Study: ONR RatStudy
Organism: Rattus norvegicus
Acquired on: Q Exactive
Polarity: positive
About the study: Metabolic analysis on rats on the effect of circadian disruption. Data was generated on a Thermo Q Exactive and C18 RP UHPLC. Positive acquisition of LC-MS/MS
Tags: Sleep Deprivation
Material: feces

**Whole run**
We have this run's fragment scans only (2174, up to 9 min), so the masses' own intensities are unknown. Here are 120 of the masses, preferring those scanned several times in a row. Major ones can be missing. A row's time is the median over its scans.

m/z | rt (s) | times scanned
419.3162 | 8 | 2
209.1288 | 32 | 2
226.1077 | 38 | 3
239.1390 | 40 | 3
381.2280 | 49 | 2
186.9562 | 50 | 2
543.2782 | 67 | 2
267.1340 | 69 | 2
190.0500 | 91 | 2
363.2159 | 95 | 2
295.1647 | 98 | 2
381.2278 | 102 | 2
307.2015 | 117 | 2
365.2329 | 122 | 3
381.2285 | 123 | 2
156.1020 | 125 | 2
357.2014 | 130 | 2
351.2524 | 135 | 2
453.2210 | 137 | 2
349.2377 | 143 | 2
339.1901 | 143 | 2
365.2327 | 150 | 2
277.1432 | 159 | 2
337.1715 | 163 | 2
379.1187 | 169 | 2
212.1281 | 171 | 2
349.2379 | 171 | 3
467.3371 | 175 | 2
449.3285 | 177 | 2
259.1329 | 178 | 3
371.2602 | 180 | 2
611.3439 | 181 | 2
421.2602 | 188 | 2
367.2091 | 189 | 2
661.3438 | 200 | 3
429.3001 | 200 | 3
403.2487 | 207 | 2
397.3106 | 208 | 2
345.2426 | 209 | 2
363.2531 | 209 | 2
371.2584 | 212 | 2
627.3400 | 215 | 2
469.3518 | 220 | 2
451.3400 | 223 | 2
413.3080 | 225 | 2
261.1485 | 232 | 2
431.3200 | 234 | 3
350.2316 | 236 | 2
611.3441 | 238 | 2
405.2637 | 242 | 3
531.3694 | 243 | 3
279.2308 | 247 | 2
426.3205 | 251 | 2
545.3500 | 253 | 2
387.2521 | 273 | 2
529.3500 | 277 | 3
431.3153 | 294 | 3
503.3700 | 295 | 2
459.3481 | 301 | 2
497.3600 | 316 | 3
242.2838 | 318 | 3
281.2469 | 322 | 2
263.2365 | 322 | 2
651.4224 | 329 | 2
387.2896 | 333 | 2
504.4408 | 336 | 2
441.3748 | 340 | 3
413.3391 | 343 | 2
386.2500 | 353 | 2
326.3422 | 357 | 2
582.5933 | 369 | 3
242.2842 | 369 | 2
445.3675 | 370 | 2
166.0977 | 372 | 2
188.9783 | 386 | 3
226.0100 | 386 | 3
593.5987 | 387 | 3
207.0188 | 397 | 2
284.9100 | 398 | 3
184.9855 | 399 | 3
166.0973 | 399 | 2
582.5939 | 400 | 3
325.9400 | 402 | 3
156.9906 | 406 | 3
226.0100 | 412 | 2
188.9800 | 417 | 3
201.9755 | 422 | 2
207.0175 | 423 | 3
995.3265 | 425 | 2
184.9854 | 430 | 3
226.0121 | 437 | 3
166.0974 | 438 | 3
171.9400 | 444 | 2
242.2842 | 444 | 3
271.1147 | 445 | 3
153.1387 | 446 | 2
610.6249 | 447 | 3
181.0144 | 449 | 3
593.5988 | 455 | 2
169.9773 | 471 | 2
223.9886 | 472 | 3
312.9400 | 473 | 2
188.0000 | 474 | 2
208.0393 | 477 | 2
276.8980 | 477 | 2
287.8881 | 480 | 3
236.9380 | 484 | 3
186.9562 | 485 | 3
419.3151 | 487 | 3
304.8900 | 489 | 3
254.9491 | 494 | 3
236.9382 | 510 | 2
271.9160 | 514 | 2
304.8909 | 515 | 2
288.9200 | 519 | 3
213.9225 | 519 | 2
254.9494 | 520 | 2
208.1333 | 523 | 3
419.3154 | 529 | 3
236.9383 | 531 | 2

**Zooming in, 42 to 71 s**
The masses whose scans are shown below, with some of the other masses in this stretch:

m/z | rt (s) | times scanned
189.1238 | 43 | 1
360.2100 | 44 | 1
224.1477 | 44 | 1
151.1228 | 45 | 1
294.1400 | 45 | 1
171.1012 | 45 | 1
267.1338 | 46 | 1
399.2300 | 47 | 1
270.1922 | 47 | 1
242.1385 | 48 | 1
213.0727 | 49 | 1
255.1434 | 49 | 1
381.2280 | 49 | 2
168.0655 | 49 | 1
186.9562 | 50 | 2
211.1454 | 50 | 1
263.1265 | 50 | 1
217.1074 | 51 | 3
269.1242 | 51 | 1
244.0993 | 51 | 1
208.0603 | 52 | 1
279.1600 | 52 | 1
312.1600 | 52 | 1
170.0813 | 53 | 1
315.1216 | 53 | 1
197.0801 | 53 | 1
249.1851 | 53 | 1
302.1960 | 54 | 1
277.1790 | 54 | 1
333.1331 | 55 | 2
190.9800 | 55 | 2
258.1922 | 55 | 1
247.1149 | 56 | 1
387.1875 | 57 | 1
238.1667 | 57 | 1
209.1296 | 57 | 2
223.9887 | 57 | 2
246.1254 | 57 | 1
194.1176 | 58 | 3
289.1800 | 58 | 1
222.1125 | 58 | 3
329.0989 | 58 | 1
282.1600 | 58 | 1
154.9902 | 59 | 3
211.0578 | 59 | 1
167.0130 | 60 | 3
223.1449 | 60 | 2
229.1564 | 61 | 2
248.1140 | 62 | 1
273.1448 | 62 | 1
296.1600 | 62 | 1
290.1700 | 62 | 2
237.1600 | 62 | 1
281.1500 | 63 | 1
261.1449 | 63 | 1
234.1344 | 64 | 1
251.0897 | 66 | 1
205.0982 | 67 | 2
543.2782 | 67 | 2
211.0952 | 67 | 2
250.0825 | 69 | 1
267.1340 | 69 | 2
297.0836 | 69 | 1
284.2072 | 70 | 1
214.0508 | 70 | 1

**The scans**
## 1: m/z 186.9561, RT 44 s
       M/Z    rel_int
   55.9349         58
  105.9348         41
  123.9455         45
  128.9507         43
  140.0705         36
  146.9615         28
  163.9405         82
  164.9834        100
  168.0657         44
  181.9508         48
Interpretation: Likely inorganic or metal-containing ion.

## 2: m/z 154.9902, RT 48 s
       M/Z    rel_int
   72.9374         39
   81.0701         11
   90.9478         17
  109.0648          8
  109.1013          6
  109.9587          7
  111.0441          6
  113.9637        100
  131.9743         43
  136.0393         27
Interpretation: Likely iron adduct ion: FeC4H7N2O+.

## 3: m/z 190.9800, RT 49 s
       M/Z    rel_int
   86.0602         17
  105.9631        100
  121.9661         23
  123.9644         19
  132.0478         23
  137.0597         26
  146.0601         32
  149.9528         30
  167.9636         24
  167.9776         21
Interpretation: Likely inorganic or metal-containing ion. A better scan would help confirm this.

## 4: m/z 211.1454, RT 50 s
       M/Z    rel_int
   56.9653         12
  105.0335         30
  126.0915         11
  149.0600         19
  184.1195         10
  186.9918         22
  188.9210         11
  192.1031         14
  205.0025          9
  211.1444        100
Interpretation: Unassigned.

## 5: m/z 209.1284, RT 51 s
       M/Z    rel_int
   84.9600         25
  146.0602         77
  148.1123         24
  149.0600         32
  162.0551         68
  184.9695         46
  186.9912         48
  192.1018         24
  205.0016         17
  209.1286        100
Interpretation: Best ion formula, uncertain: C11H17N2O2+.

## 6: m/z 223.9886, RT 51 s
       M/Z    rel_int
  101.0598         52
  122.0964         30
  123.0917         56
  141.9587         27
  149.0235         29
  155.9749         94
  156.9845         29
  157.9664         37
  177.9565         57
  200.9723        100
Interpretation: Likely inorganic or metal-containing ion. A better scan would help confirm this.

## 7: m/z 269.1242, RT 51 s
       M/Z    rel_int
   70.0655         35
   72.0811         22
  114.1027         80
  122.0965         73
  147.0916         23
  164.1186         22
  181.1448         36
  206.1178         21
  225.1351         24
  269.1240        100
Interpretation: Losses from the precursor: CO2 to 225.1351. Fragments with one fitting formula: 122.0965 C8H12N+, 72.0811 C4H10N+, 70.0655 C4H8N+. Commonly read as 70.0655 (proline immonium), though other structures fit. Tentative formulas, best first: C11H17N4O4+ 0.35.

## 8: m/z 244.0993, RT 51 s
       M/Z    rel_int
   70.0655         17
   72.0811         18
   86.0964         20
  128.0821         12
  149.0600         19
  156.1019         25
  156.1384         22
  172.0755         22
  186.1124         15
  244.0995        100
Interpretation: Tentative formulas, best first: C11H18NO3S+ 0.60. Top candidate: [M+H]+ of C11H17NO3S. Assuming C11H18NO3S+: fragments: 186.1124 C9H16NO3+, 172.0755 C11H10NO+, 156.1384 C9H18NO+, 156.1019 C8H14NO2+, 149.0600 C9H9O2+, 86.0964 C5H12N+, 72.0811 C4H10N+, 70.0655 C4H8N+.

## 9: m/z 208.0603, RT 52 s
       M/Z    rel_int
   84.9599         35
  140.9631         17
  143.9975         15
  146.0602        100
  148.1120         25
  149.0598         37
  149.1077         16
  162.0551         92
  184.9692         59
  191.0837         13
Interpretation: C10H10NO4+; most likely C10H9NO4 as [M+H]+. No structure assigned.

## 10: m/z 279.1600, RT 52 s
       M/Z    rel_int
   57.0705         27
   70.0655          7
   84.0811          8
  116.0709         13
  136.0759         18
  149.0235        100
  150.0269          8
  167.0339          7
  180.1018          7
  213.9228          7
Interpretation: C16H23O4+; most likely C16H22O4 as [M+H]+. No structure assigned. Class: Benzene and substituted derivatives.
Peaks: 57.0705: C4H9+; 149.0235: C8H5O3+; 167.0339: C8H7O4+
Ranked candidates for C16H22O4 [M+H]+: Octyl hydrogen phthalate, CCCCCCCCOC(=O)c1ccccc1C(=O)O 10%; Diisobutyl phthalate, CC(C)COC(=O)c1ccccc1C(=O)OCC(C)C 7%; Dibutyl phthalate, CCCCOC(=O)c1ccccc1C(=O)OCCCC 4%; 2-Methyl butyl propyl phthalate, CCCOC(=O)c1ccccc1C(=O)OCC(C)CC 3%; something else 76%

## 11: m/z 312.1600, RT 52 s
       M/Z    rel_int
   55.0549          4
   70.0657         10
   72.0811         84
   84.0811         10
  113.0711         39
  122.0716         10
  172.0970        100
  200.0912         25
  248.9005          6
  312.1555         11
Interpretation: Fragments with one fitting formula: 113.0711 C5H9N2O+, 84.0811 C5H10N+, 72.0811 C4H10N+, 70.0657 C4H8N+.

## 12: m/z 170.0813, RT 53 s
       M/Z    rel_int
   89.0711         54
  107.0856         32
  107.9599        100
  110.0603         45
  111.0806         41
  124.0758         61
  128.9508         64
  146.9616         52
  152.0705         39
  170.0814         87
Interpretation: The ion is C8H12NO3+.
Peaks: 110.0603: C6H8NO+ (C2H4O2 lost); 111.0806: C7H11O+ (CHNO2 lost); 124.0758: C7H10NO+ (CH2O2 lost); 152.0705: C8H10NO2+ (H2O lost); 170.0814: precursor

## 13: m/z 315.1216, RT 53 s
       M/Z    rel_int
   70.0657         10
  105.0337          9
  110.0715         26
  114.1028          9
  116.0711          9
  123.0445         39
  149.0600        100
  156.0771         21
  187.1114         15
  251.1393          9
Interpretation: C18H19O5+; most likely C18H18O5 as [M+H]+. No structure assigned.
Peaks: 105.0337: C7H5O+; 123.0445: C7H7O2+; 149.0600: C9H9O2+; 187.1114: C13H15O+

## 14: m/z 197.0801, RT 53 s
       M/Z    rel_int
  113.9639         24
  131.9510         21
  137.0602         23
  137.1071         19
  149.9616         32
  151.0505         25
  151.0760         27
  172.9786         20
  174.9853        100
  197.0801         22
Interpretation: The ion is C10H13O4+.

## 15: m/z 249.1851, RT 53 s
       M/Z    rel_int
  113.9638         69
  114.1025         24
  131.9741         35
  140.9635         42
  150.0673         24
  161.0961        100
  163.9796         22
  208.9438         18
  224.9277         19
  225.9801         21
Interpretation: No confident match or formula.

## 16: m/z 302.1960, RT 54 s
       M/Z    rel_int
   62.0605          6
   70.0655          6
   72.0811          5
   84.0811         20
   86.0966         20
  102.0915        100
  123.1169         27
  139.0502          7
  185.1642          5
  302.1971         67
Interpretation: C15H28NO5+; most likely C15H27NO5 as [M+H]+. No structure assigned.
Peaks: 62.0605: C2H8NO+; 70.0655: C4H8N+; 72.0811: C4H10N+; 84.0811: C5H10N+; 86.0966: C5H12N+; 102.0915: C5H12NO+; 123.1169: C9H15+; 302.1971: precursor
Ranked candidates for C15H27NO5 [M+H]+: CC1(C)CC(O)CC(C)(C)N1CCOC(=O)CCC(=O)O 23%; CC1(C)CC(OC(=O)CCC(=O)O)CC(C)(C)N1CCO 17%; something else 60%

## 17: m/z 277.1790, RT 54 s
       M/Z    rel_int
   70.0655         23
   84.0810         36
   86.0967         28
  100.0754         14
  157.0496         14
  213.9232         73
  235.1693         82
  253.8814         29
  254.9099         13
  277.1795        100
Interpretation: Losses from the precursor: C2H2O to 235.1693. Fragments with one fitting formula: 86.0967 C5H12N+, 84.0810 C5H10N+, 70.0655 C4H8N+. Commonly read as 86.0967 (leucine or isoleucine immonium), 84.0810 (lysine or pipecolate immonium), 70.0655 (proline immonium), though other structures fit.

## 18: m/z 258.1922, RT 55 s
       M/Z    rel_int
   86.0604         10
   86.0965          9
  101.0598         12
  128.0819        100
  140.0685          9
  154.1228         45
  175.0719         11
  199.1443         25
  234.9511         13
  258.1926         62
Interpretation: C11H24N5O2+; most likely C11H23N5O2 as [M+H]+. No structure assigned.
Peaks: 86.0604: C4H8NO+; 86.0965: C5H12N+; 101.0598: C5H9O2+; 128.0819: C5H10N3O+; 154.1228: C9H16NO+; 199.1443: C10H19N2O2+ (CH5N3 lost); 258.1926: precursor
Ranked candidates for C11H23N5O2 [M+H]+: CC(C)CC(NC(=O)CCCN=C(N)N)C(N)=O (in silico) 8%; CCC(C)C(NC(=O)CCCN=C(N)N)C(N)=O (in silico) 7%; something else 85%

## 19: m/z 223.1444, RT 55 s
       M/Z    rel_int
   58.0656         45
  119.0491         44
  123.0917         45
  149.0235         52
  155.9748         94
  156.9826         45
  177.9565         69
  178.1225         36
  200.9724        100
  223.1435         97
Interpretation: Best ion formula, uncertain: C12H19N2O2+. Some main peaks are unassigned, so the spectrum may be mixed.

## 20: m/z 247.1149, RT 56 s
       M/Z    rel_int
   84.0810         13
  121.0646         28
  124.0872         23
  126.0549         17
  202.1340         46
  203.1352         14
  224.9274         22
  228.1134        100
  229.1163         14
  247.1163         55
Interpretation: Fragments with one fitting formula: 84.0810 C5H10N+.

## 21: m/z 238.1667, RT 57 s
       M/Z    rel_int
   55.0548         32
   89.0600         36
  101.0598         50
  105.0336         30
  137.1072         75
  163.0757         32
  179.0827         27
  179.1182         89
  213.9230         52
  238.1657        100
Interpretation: Best ion formula, uncertain: C10H24NO5+. This spectrum alone may not be enough to confirm it.

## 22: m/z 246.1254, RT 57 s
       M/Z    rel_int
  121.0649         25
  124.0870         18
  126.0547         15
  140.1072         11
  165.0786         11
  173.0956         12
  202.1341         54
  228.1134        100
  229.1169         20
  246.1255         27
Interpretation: C13H16N3O2+; most likely C13H15N3O2 as [M+H]+. No structure assigned.
Peaks: 121.0649: C8H9O+; 124.0870: C6H10N3+; 126.0547: C6H8NO2+; 173.0956: C12H13O+ (CH3N3O lost); 202.1341: C12H16N3+ (CO2 lost); 228.1134: C13H14N3O+ (H2O lost); 246.1255: precursor

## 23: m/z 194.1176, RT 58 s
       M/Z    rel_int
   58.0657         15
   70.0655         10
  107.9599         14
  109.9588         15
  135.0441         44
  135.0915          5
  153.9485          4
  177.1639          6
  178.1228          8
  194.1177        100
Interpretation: C11H16NO2+; most likely C11H15NO2 as [M+H]+. No structure assigned.
Peaks: 58.0657: C3H8N+; 70.0655: C4H8N+; 135.0441: C8H7O2+ (C3H9N lost); 194.1177: precursor

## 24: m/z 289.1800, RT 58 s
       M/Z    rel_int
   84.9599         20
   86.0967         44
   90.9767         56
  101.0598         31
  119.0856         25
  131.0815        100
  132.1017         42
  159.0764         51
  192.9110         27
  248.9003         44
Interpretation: Fragments with one fitting formula: 119.0856 C9H11+, 86.0967 C5H12N+. Commonly read as 86.0967 (leucine or isoleucine immonium), though other structures fit.

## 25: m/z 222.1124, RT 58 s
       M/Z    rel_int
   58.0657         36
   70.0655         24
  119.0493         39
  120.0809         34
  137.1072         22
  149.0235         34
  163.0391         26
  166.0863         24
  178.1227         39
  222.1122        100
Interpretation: C12H16NO3+; most likely C12H15NO3 as [M+H]+. No structure assigned.
Peaks: 58.0657: C3H8N+; 70.0655: C4H8N+; 119.0493: C8H7O+; 120.0809: C8H10N+; 149.0235: C8H5O3+ (C4H11N lost); 163.0391: C9H7O3+ (C3H9N lost); 166.0863: C9H12NO2+ (C3H4O lost); 178.1227: C11H16NO+ (CO2 lost); 222.1122: precursor

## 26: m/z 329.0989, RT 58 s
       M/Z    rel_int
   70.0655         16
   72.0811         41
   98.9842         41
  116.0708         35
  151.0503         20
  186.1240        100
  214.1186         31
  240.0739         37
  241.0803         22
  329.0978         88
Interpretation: Fragments with one fitting formula: 116.0708 C5H10NO2+, 72.0811 C4H10N+, 70.0655 C4H8N+. Commonly read as 70.0655 (proline immonium), though other structures fit.

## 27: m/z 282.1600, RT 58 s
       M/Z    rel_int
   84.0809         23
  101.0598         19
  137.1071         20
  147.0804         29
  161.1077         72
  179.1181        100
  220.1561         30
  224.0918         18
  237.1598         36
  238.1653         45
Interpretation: C17H20N3O+; most likely C17H19N3O as [M+H]+. No structure assigned. A better scan would help confirm this.
Peaks: 84.0809: C5H10N+; 137.1071: C8H13N2+; 147.0804: C10H11O+; 161.1077: C10H13N2+; 179.1181: C10H15N2O+

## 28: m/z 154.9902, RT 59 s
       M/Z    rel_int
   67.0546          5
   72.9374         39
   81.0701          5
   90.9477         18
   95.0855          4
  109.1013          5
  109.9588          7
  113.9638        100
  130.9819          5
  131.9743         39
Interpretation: Likely inorganic or metal-containing ion.

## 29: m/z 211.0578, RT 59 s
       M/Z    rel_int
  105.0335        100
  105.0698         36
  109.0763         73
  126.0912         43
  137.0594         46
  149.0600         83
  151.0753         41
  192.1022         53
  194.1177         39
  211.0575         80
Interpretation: Not annotated.

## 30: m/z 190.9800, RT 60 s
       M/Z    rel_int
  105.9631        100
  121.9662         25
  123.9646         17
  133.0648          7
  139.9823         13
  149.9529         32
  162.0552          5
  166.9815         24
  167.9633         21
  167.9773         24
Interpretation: Likely inorganic or metal-containing ion.

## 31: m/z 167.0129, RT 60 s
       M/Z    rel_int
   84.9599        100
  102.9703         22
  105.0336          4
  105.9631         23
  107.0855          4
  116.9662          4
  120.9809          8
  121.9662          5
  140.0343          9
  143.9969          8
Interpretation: Likely inorganic or metal-containing ion.

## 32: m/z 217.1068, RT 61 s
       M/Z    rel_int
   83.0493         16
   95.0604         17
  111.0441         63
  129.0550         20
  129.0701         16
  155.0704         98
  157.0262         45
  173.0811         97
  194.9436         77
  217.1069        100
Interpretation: [M+H]+ of C10H16O5; a weak lead is Lactone G (AA-DEG), O=C1CCCCC(=O)OCCOCCO1 or something close to it.
Peaks: 83.0493: C5H7O+; 111.0441: C6H7O2+; 129.0550: C6H9O3+ (C4H8O2 lost); 155.0704: C8H11O3+ (C2H6O2 lost); 173.0811: C8H13O4+ (C2H4O lost); 217.1069: precursor
Ranked candidates for C10H16O5 [M+H]+: Lactone G (AA-DEG), O=C1CCCCC(=O)OCCOCCO1 37%; something else 63%

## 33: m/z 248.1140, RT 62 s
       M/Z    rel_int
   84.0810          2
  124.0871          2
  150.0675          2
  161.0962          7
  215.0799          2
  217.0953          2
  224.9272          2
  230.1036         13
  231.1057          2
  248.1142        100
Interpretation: Losses from the precursor: H2O to 230.1036. Fragments with one fitting formula: 84.0810 C5H10N+.

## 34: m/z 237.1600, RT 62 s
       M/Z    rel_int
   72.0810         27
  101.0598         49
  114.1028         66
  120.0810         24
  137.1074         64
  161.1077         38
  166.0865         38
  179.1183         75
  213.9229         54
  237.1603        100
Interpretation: C13H21N2O2+; most likely C13H20N2O2 as [M+H]+. No structure assigned.
Peaks: 72.0810: C4H10N+; 101.0598: C5H9O2+; 120.0810: C8H10N+; 137.1074: C8H13N2+; 161.1077: C10H13N2+ (C3H8O2 lost); 166.0865: C9H12NO2+ (C4H9N lost); 179.1183: C10H15N2O+ (C3H6O lost); 237.1603: precursor

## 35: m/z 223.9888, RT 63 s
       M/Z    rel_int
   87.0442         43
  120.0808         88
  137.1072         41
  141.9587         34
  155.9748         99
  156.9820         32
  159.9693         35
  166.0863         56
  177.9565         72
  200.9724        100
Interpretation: Likely inorganic or metal-containing ion.

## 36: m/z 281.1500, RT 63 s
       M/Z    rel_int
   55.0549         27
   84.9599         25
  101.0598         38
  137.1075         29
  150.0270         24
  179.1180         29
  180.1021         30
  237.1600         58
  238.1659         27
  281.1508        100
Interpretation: C14H21N2O4+; most likely C14H20N2O4 as [M+H]+. No structure assigned. A better scan would help confirm this.
Peaks: 55.0549: C4H7+; 101.0598: C5H9O2+; 137.1075: C8H13N2+; 179.1180: C10H15N2O+; 180.1021: C10H14NO2+; 237.1600: C13H21N2O2+ (CO2 lost); 281.1508: precursor

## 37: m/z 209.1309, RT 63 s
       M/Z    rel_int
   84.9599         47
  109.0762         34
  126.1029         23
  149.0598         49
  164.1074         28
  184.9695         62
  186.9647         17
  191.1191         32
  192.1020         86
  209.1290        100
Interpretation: Unassigned.

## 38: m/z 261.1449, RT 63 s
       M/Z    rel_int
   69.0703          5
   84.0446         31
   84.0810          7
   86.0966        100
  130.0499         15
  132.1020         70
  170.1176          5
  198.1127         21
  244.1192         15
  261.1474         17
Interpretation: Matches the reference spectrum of gamma-Glutamylleucine. Formula C11H20N2O5, ion [M+H]+, structure CC(C)CC(N=C(O)CCC(N)C(=O)O)C(=O)O. Stereochemistry is not determined. Class: Organic acids and derivatives > Carboxylic acids and derivatives.
Peaks: 84.0446: C4H6NO+; 86.0966: C5H12N+; 130.0499: C5H8NO3+; 132.1020: C6H14NO2+; 170.1176: C9H16NO2+ (C2H5NO3 lost); 198.1127: C10H16NO3+ (CH5NO2 lost); 244.1192: C11H18NO5+ (NH3 lost); 261.1474: precursor

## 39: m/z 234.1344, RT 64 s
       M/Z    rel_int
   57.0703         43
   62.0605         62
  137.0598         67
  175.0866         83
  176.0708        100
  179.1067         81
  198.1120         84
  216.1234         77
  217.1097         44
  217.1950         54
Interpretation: C10H20NO5+; most likely C10H19NO5 as [M+H]+. No structure assigned.

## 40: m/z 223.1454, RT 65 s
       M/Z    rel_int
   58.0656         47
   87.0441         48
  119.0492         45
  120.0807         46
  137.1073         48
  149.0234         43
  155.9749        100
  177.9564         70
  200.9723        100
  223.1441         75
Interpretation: Best ion formula, uncertain: C12H19N2O2+.

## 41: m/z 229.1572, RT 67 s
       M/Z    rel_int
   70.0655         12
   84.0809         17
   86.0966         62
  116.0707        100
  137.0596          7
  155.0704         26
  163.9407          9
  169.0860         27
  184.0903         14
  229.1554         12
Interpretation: No confident match or formula.

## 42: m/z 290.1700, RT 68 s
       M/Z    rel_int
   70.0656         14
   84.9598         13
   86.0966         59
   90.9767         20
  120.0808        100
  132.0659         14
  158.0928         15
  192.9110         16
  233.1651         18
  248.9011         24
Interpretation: C12H24N3O5+; most likely C12H23N3O5 as [M+H]+. No structure assigned. A better scan would help confirm this.
Peaks: 70.0656: C4H8N+; 86.0966: C5H12N+; 120.0808: C8H10N+; 132.0659: C5H10NO3+; 158.0928: C6H12N3O2+
Ranked candidates for C12H23N3O5 [M+H]+: Thr-Gly-Leu, CC(C)CC(NC(=O)CNC(=O)C(N)C(C)O)C(=O)O 23%; Thr-Gly-Ile, CCC(C)C(NC(=O)CNC(=O)C(N)C(C)O)C(=O)O 10%; something else 67%

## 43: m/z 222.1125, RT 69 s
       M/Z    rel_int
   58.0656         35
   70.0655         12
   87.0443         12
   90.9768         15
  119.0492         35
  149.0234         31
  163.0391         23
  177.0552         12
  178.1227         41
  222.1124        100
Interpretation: C12H16NO3+; most likely C12H15NO3 as [M+H]+. No structure assigned.
Peaks: 58.0656: C3H8N+; 70.0655: C4H8N+; 87.0443: C4H7O2+; 119.0492: C8H7O+; 149.0234: C8H5O3+ (C4H11N lost); 163.0391: C9H7O3+ (C3H9N lost); 177.0552: C10H9O3+ (C2H7N lost); 178.1227: C11H16NO+ (CO2 lost); 222.1124: precursor

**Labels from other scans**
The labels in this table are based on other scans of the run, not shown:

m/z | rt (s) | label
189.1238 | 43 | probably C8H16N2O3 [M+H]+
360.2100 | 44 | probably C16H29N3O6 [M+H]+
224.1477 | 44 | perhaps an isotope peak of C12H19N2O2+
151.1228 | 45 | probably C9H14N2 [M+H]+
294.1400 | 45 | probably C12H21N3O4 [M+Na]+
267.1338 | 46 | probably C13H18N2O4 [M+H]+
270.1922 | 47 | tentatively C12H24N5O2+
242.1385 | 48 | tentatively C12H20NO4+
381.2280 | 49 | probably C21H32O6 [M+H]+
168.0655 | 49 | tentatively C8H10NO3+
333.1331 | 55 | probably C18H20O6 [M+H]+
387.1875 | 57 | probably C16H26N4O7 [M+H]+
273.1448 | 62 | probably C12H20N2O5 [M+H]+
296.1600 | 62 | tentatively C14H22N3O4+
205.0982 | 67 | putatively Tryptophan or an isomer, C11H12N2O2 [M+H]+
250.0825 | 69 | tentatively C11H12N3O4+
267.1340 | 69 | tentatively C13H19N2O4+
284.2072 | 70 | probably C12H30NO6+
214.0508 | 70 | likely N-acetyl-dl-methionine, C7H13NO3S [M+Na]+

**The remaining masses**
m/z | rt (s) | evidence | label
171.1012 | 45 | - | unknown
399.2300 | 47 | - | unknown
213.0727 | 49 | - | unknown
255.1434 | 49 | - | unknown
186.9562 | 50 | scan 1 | probably an inorganic or metal-containing ion
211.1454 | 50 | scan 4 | unknown
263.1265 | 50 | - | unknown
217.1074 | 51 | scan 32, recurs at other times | tentatively Lactone G (AA-DEG) or an isomer, C10H16O5 [M+H]+, usually a lab contaminant (perhaps background, or a peak's tail)
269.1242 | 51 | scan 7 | unknown
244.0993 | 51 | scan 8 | unknown
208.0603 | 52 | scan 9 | probably C10H9NO4 [M+H]+
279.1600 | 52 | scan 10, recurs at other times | probably C16H22O4 [M+H]+ (perhaps background, or a peak's tail)
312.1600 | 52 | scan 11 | unknown
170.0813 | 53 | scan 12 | C8H12NO3+
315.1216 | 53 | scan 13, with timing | probably [M+H-H2O]+ of the molecule that gives 333.1331 (C18H20O6)
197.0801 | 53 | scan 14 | probably C10H13O4+
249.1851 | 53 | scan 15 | unknown
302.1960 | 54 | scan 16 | probably C15H27NO5 [M+H]+
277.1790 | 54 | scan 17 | unknown
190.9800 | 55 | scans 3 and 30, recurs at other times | probably an inorganic or metal-containing ion (perhaps background, or a peak's tail)
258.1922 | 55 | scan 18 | probably C11H23N5O2 [M+H]+
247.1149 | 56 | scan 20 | unknown
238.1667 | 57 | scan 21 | tentatively C10H24NO5+
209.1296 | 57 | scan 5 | tentatively C11H17N2O2+
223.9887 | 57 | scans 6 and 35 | probably an inorganic or metal-containing ion
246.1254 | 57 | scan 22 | probably C13H15N3O2 [M+H]+
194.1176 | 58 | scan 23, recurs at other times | probably C11H15NO2 [M+H]+ (perhaps background, or a peak's tail)
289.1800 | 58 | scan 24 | unknown
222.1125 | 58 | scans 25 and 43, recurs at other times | probably C12H15NO3 [M+H]+ (perhaps background, or a peak's tail)
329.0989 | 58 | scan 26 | unknown
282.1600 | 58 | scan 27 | probably C17H19N3O [M+H]+
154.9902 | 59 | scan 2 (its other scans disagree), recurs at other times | probably an iron adduct ion (perhaps background, or a peak's tail)
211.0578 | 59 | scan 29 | unknown
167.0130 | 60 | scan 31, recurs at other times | probably an inorganic or metal-containing ion (perhaps background, or a peak's tail)
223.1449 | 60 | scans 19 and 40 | tentatively C12H19N2O2+ (the spectrum may be mixed)
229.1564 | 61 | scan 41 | unknown
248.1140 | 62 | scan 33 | unknown
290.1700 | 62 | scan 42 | probably C12H23N3O5 [M+H]+
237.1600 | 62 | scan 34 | probably C13H20N2O2 [M+H]+
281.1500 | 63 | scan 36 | probably C14H20N2O4 [M+H]+
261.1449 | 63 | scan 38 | putatively gamma-Glutamylleucine or an isomer, C11H20N2O5 [M+H]+
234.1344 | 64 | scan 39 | probably C10H19NO5 [M+H]+
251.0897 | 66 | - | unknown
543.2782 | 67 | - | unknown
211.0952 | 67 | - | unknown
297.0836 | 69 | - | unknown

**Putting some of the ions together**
- At 55 s, 2 masses probably come from one molecule, C18H20O6: 333.1331 [M+H]+ and 315.1216 [M+H-H2O]+.